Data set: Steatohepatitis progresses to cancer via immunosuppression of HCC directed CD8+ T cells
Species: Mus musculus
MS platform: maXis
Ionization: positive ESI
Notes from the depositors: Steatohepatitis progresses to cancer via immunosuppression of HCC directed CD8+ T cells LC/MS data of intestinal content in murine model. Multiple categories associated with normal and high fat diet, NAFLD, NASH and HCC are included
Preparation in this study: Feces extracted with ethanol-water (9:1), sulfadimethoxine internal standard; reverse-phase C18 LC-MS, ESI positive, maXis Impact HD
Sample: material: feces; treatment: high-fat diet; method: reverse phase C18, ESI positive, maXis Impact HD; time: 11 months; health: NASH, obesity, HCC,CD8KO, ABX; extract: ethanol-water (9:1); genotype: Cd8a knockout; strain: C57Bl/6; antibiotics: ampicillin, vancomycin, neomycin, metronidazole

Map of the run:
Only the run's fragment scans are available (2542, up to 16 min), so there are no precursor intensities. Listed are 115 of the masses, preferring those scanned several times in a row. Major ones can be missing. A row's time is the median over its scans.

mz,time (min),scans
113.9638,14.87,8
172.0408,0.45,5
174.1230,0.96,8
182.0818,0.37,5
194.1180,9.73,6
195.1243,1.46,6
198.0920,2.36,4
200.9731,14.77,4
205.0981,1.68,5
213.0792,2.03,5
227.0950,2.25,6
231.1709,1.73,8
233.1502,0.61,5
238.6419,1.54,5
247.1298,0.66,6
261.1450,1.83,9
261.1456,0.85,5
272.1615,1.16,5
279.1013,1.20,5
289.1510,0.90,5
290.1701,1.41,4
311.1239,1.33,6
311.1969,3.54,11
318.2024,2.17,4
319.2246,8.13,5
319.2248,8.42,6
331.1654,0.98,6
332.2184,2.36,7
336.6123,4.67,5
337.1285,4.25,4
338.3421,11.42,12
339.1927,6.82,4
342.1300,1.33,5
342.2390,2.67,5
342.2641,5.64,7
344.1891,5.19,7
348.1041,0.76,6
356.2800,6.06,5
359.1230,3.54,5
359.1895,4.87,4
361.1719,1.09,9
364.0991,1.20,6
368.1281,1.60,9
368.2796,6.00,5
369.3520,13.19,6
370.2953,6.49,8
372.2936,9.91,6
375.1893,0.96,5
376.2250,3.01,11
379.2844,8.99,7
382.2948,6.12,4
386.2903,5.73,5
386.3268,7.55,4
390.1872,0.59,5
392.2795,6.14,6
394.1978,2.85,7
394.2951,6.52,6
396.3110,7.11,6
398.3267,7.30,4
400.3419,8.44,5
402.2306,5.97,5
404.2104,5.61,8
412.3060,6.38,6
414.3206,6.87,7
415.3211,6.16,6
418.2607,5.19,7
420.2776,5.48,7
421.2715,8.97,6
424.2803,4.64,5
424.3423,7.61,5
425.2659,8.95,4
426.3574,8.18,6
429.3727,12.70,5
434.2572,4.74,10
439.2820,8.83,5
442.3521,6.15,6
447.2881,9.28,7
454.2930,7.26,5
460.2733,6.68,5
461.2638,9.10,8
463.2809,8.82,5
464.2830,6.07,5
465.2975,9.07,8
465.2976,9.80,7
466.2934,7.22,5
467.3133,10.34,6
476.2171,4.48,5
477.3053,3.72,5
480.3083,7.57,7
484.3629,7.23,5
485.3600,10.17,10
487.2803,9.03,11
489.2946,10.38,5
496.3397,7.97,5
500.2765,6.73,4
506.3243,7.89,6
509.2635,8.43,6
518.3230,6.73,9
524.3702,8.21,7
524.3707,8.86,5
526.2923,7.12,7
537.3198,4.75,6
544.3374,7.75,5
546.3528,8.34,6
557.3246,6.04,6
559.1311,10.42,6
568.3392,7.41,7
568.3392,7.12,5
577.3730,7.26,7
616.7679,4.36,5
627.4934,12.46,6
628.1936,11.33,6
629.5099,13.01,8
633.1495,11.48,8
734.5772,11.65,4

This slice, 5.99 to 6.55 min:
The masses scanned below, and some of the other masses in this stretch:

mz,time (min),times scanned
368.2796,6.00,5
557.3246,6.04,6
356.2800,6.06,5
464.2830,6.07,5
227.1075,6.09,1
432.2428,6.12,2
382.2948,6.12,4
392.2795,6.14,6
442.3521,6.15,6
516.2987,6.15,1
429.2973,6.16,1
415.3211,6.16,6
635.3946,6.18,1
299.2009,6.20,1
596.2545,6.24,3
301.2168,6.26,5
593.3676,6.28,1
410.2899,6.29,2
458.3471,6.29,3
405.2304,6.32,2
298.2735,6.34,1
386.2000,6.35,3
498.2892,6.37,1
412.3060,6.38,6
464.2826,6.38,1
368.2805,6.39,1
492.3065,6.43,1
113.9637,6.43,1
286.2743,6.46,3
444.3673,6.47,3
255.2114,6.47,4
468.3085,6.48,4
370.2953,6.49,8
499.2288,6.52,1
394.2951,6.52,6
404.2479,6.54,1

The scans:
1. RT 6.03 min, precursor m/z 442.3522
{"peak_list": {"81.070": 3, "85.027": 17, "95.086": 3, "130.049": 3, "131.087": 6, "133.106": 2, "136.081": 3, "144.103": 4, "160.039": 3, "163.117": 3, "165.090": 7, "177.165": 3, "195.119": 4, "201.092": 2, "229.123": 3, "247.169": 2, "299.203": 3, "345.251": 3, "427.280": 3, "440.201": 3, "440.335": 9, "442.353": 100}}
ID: Best ion formula, uncertain: C25H48NO5+. This scan alone may not settle the call.
Fragment ions:
- 442.353 precursor
- 229.123 C15H17O2+
- 201.092 C13H13O2+
- 195.119 C15H15+
- 177.165 C13H21+
- 165.090 C10H13O2+
- 144.103 C7H14NO2+
- 131.087 C10H11+
- 130.049 C5H8NO3+
- 95.086 C7H11+
- 85.027 C4H5O2+
- 81.070 C6H9+

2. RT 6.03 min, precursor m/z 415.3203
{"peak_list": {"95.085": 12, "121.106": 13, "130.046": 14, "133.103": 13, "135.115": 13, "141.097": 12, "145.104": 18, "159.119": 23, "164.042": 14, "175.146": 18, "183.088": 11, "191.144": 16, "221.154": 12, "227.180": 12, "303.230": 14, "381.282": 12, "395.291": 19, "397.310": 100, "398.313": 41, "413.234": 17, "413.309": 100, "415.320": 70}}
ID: Ion formula C27H43O3+; adduct and structure open.

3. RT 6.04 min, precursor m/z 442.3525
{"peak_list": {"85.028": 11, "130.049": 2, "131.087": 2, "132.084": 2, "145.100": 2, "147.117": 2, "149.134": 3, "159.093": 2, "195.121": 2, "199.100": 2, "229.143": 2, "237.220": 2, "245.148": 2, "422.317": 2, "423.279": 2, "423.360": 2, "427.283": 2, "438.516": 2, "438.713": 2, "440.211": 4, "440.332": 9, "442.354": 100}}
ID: Best ion formula, uncertain: C25H48NO5+. This scan alone may not settle the call.

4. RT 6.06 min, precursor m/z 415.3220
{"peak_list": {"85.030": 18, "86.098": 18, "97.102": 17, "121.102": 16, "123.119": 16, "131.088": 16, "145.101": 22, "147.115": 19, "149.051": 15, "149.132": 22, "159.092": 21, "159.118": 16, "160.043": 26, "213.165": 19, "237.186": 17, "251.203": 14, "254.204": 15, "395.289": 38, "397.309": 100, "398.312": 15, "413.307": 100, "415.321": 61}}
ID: Mass differences fit H2O to 397.309. By mass alone: 145.101 C11H13+, 121.102 C9H13+, 97.102 C7H13+, 86.098 C5H12N+, 85.030 C4H5O2+. Commonly read as 86.098 (leucine or isoleucine immonium), though other structures fit. No confident formula. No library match.

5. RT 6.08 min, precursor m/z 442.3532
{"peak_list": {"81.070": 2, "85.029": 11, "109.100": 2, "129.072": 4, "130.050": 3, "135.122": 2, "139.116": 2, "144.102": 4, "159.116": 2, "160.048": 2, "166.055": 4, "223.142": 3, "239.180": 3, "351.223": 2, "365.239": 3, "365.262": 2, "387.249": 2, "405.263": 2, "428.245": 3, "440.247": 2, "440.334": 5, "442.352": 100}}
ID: acylcarnitine; CAR 18:1;O; C25H47NO5; [M+H]+. The places of the oxygens and of any double bond are not determined.
Fragment ions:
- 442.352 precursor
- 239.180 C18H23+
- 159.116 C12H15+
- 144.102 C7H14NO2+
- 130.050 C5H8NO3+
- 109.100 C8H13+
- 85.029 C4H5O2+
- 81.070 C6H9+

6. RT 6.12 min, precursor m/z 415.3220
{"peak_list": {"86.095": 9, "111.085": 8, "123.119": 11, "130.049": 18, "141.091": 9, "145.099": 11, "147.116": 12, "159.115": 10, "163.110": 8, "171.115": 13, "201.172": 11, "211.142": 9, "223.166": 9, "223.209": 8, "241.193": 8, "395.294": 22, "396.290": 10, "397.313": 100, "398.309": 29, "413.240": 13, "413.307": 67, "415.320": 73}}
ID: Best ion formula, uncertain: C27H43O3+.

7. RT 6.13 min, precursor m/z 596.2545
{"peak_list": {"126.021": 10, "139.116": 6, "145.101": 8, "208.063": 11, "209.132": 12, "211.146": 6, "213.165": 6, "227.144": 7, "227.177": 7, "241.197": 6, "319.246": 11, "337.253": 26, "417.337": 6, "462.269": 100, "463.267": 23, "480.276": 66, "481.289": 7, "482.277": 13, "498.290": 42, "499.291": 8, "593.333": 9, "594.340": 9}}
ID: Tentatively 3-Sulfocholyltaurine, CC(CCC(=O)NCCS(=O)(=O)O)C1CCC2C3C(O)CC4CC(OS(=O)(=O)O)CCC4(C)C3CC(O)C12C or a related isomer (C26H45NO10S2, [M+H]+).
Fragment ions:
- 498.290 C26H44NO6S+ loss of H2O4S
- 463.267 C23H43O7S+ loss of C3H3NO3S
- 227.177 C17H23+
- 211.146 C16H19+
- 209.132 C16H17+
- 208.063 C7H14NO4S+
- 145.101 C11H13+
- 126.021 C2H8NO3S+
Chance of each structure for C26H45NO10S2 [M+H]+:
- 3-Sulfocholyltaurine, CC(CCC(=O)NCCS(=O)(=O)O)C1CCC2C3C(O)CC4CC(OS(=O)(=O)O)CCC4(C)C3CC(O)C12C, p=32%
- CC(CCC(=O)NCCS(=O)(=O)O)C1CCC2C3C(OS(=O)(=O)O)CC4CC(O)CCC4(C)C3CC(O)C12C, p=7%
- CC(CCC(=O)NCCS(=O)(=O)O)C1CCC2C3C(OS(=O)(=O)O)C(O)C4CC(O)CCC4(C)C3CCC12C, p=3%
- something else, p=58%

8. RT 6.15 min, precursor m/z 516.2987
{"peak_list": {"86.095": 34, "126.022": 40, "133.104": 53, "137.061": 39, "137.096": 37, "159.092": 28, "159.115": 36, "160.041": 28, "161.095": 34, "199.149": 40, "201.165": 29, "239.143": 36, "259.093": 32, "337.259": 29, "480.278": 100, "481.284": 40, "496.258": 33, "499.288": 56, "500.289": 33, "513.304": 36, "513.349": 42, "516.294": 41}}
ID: Best ion formula, uncertain: C26H46NO7S+.
Fragment ions:
- 516.294 precursor
- 480.278 C26H42NO5S+ loss of 2 H2O
- 239.143 C17H19O+
- 199.149 C15H19+
- 161.095 C11H13O+
- 160.041 C9H6NO2+
- 159.115 C12H15+
- 137.096 C9H13O+
- 137.061 C8H9O2+
- 133.104 C7H17S+
- 126.022 C2H8NO3S+
- 86.095 C5H12N+

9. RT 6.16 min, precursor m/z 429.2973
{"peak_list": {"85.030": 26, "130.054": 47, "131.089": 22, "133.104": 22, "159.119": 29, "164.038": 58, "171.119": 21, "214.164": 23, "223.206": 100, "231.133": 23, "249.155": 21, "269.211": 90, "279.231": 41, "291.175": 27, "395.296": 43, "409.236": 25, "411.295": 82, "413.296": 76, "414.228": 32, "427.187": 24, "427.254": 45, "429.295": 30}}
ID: Best ion formula, uncertain: C27H41O4+. This scan alone may not settle the call. Some main peaks are unassigned, so the spectrum may be mixed.

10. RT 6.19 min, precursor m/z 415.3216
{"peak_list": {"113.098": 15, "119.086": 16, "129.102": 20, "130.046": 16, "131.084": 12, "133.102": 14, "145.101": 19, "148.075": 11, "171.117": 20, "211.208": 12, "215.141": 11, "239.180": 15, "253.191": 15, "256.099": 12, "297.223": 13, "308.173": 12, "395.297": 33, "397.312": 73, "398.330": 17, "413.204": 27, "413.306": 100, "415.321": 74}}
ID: Mass differences fit H2O to 397.312. No confident formula. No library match.

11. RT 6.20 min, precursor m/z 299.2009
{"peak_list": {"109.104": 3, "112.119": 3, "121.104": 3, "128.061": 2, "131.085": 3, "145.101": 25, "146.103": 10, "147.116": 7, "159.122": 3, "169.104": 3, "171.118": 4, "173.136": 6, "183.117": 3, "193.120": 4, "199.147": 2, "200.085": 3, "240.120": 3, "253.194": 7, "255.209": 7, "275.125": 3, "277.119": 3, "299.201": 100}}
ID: Ion formula C20H27O2+; adduct and structure open.
Fragment ions:
- 299.201 precursor
- 255.209 C19H27+ loss of CO2
- 253.194 C19H25+ loss of CH2O2
- 199.147 C15H19+ loss of C5H8O2
- 193.120 C12H17O2+ loss of C8H10
- 183.117 C14H15+ loss of C6H12O2
- 171.118 C13H15+ loss of C7H12O2
- 147.116 C11H15+ loss of C9H12O2
- 145.101 C11H13+ loss of C9H14O2
- 131.085 C10H11+ loss of C10H16O2

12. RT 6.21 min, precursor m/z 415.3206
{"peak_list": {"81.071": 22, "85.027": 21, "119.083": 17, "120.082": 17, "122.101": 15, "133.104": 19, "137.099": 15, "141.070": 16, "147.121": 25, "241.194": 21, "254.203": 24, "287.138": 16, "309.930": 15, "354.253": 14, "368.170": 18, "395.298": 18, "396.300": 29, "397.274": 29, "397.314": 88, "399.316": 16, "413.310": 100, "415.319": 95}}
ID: By mass alone: 81.071 C6H9+. No confident formula. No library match.

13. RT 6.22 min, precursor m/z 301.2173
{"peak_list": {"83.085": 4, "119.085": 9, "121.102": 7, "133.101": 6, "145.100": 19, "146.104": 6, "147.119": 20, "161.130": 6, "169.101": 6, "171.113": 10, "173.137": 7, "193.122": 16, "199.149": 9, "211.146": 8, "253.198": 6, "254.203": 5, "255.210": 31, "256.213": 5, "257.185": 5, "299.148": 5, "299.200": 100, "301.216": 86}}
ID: Ion C20H29O2+, likely [M+H]+ of C20H28O2; structure open.

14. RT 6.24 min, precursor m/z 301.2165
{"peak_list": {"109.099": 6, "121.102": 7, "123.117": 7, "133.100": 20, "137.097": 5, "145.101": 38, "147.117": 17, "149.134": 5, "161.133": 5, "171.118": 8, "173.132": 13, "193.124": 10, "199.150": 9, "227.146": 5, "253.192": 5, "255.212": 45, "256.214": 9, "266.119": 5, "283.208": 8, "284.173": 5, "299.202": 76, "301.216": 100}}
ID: Ion formula C20H29O2+; adduct and structure open.
Fragment ions:
- 301.216 precursor
- 283.208 C20H27O+ loss of H2O
- 255.212 C19H27+ loss of CH2O2
- 199.150 C15H19+ loss of C5H10O2
- 193.124 C12H17O2+ loss of C8H12
- 173.132 C13H17+ loss of C7H12O2
- 171.118 C13H15+ loss of C7H14O2
- 161.133 C12H17+ loss of C8H12O2
- 149.134 C11H17+ loss of C9H12O2
- 147.117 C11H15+ loss of C9H14O2
- 145.101 C11H13+ loss of C9H16O2
- 137.097 C9H13O+ loss of C11H16O
- 133.100 C10H13+ loss of C10H16O2
- 123.117 C9H15+ loss of C11H14O2
- 121.102 C9H13+ loss of C11H16O2
- 109.099 C8H13+ loss of C12H16O2

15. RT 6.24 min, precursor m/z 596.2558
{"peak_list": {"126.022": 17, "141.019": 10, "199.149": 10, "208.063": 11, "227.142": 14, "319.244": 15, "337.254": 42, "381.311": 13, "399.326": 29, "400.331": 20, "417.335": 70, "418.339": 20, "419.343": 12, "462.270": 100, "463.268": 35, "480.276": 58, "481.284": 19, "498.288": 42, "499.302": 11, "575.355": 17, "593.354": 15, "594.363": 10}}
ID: Ion formula C26H46NO10S2+; adduct and structure open.
Fragment ions:
- 498.288 C26H44NO6S+ loss of H2O4S
- 463.268 C23H43O7S+ loss of C3H3NO3S
- 227.142 C16H19O+
- 208.063 C7H14NO4S+
- 199.149 C15H19+
- 141.019 C6H5O4+
- 126.022 C2H8NO3S+
Chance of each structure for C26H45NO10S2 [M+H]+:
- 3-Sulfocholyltaurine, CC(CCC(=O)NCCS(=O)(=O)O)C1CCC2C3C(O)CC4CC(OS(=O)(=O)O)CCC4(C)C3CC(O)C12C, p=19%
- CC(CCC(=O)NCCS(=O)(=O)O)C1CCC2C3C(OS(=O)(=O)O)CC4CC(O)CCC4(C)C3CC(O)C12C, p=5%
- CC(CCC(=O)NCCS(=O)(=O)O)C1CCC2C3C(OS(=O)(=O)O)C(O)C4CC(O)CCC4(C)C3CCC12C, p=5%
- something else, p=71%

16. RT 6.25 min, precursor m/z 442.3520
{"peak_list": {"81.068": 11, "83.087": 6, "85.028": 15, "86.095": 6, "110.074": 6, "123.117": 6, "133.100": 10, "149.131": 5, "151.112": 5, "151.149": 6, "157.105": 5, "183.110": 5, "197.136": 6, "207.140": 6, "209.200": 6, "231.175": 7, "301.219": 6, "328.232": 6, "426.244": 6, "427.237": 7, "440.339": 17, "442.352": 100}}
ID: Best ion formula, uncertain: C25H48NO5+. This scan alone may not settle the call.

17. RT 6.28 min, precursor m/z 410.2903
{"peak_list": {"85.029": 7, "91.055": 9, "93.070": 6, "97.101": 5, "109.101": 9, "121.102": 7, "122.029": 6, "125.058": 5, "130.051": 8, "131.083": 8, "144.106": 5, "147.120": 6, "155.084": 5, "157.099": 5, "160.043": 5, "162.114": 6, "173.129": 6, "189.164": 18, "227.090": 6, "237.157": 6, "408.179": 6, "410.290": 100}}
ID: Best ion formula, uncertain: C23H40NO5+.
Fragment ions:
- 410.290 precursor
- 227.090 C11H15O5+ loss of C12H25N
- 189.164 C14H21+
- 162.114 C7H16NO3+
- 157.099 C12H13+
- 155.084 C12H11+
- 130.051 C5H8NO3+
- 121.102 C9H13+
- 109.101 C8H13+
- 97.101 C7H13+
- 93.070 C7H9+
- 91.055 C7H7+
- 85.029 C4H5O2+

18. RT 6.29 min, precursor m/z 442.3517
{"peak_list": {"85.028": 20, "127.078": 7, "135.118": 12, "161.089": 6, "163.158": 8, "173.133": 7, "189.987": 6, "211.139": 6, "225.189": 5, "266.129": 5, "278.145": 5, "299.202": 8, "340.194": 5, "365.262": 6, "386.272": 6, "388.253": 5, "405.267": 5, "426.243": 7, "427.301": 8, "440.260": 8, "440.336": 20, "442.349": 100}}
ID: Best ion formula, uncertain: C25H48NO5+. This scan alone may not settle the call.

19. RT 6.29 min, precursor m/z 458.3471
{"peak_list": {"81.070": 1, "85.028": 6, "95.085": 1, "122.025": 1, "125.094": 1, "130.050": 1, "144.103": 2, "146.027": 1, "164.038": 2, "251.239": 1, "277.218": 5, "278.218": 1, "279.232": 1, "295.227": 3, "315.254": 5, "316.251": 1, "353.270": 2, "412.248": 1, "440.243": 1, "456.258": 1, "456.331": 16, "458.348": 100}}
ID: Ion formula C25H48NO6+; adduct and structure open.

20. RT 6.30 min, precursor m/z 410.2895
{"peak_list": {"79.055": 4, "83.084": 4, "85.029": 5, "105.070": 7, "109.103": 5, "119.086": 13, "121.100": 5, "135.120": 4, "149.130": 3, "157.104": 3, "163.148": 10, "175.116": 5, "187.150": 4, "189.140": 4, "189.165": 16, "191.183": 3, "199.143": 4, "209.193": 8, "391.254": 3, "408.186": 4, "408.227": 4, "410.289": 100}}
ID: Best ion formula, uncertain: C23H40NO5+.

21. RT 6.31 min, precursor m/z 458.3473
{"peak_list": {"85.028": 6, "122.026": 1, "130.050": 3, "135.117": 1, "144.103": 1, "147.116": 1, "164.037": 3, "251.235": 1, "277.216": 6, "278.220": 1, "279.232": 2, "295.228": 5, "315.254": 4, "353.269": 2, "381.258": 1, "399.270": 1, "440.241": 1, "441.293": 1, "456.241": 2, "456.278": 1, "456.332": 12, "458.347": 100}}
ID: Fragments are those of a acylcarnitine. Mass fits CAR 18:1;O2, C25H47NO6, as [M+H]+.
Fragment ions:
- 458.347 precursor
- 399.270 C22H39O6+ loss of C3H9N
- 353.269 C21H37O4+ loss of C4H11NO2
- 315.254 C18H35O4+ loss of C7H13NO2
- 295.228 C18H31O3+ loss of C7H17NO3
- 279.232 C18H31O2+ loss of C7H17NO4
- 251.235 C17H31O+
- 147.116 C11H15+
- 144.103 C7H14NO2+
- 135.117 C10H15+
- 130.050 C5H8NO3+
- 85.028 C4H5O2+

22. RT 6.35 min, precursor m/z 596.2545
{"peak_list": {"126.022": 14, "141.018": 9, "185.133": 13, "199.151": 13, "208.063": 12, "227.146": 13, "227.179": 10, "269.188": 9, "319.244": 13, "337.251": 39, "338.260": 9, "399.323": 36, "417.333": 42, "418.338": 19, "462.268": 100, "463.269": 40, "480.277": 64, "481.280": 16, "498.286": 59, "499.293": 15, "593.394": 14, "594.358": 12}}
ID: Tentatively 3-Sulfocholyltaurine, CC(CCC(=O)NCCS(=O)(=O)O)C1CCC2C3C(O)CC4CC(OS(=O)(=O)O)CCC4(C)C3CC(O)C12C or a related isomer (C26H45NO10S2, [M+H]+). Class: Steroids and steroid derivatives.
Fragment ions:
- 499.293 C26H43O9+ loss of H3NOS2
- 498.286 C26H44NO6S+ loss of H2O4S
- 337.251 C24H33O+
- 269.188 C19H25O+
- 227.179 C17H23+
- 227.146 C13H23OS+
- 208.063 C7H14NO4S+
- 199.151 C12H23S+
- 185.133 C14H17+
- 141.018 C6H5O4+
- 126.022 C2H8NO3S+
Chance of each structure for C26H45NO10S2 [M+H]+:
- 3-Sulfocholyltaurine, CC(CCC(=O)NCCS(=O)(=O)O)C1CCC2C3C(O)CC4CC(OS(=O)(=O)O)CCC4(C)C3CC(O)C12C, p=32%
- CC(CCC(=O)NCCS(=O)(=O)O)C1CCC2C3C(OS(=O)(=O)O)CC4CC(O)CCC4(C)C3CC(O)C12C, p=7%
- CC(CCC(=O)NCCS(=O)(=O)O)C1CCC2C3C(OS(=O)(=O)O)C(O)C4CC(O)CCC4(C)C3CCC12C, p=3%
- something else, p=58%

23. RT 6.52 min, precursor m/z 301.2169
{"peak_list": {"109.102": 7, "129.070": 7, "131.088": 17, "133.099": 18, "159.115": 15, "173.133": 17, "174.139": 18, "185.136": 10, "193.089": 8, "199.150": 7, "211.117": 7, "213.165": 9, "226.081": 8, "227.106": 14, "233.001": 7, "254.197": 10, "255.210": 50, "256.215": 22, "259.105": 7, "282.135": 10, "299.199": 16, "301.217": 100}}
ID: Ion formula C20H29O2+; adduct and structure open.

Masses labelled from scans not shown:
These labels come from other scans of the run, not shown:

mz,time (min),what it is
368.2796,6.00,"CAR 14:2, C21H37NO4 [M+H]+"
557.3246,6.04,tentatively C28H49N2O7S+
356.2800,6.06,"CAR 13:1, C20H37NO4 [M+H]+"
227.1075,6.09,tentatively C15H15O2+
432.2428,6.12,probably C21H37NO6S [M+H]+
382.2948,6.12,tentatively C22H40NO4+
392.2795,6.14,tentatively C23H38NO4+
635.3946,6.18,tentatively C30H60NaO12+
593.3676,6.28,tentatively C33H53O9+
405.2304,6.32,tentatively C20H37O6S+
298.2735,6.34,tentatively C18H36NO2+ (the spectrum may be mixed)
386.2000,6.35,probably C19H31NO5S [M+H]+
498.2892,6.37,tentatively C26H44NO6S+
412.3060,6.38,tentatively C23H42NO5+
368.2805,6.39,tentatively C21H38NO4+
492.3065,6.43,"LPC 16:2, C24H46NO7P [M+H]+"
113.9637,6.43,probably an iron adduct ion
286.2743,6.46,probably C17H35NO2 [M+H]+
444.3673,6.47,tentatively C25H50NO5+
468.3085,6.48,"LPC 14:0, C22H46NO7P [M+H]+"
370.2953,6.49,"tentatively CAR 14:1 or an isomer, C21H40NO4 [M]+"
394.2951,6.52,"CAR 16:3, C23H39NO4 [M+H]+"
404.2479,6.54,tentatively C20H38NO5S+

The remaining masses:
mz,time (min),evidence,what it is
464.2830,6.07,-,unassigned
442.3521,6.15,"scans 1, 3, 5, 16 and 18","CAR 18:1;O, C25H47NO5 [M+H]+"
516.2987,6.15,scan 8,tentatively C26H46NO7S+
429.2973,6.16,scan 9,tentatively C27H41O4+ (the spectrum may be mixed)
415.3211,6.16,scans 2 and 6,probably C27H43O3+
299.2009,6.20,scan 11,C20H27O2+
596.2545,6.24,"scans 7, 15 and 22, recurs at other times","tentatively 3-Sulfocholyltaurine or an isomer, C26H45NO10S2 [M+H]+ (perhaps background, or a peak's tail)"
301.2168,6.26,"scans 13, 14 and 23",probably C20H28O2 [M+H]+
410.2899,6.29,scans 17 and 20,tentatively C23H40NO5+
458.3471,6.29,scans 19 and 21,"CAR 18:1;O2, C25H47NO6 [M+H]+"
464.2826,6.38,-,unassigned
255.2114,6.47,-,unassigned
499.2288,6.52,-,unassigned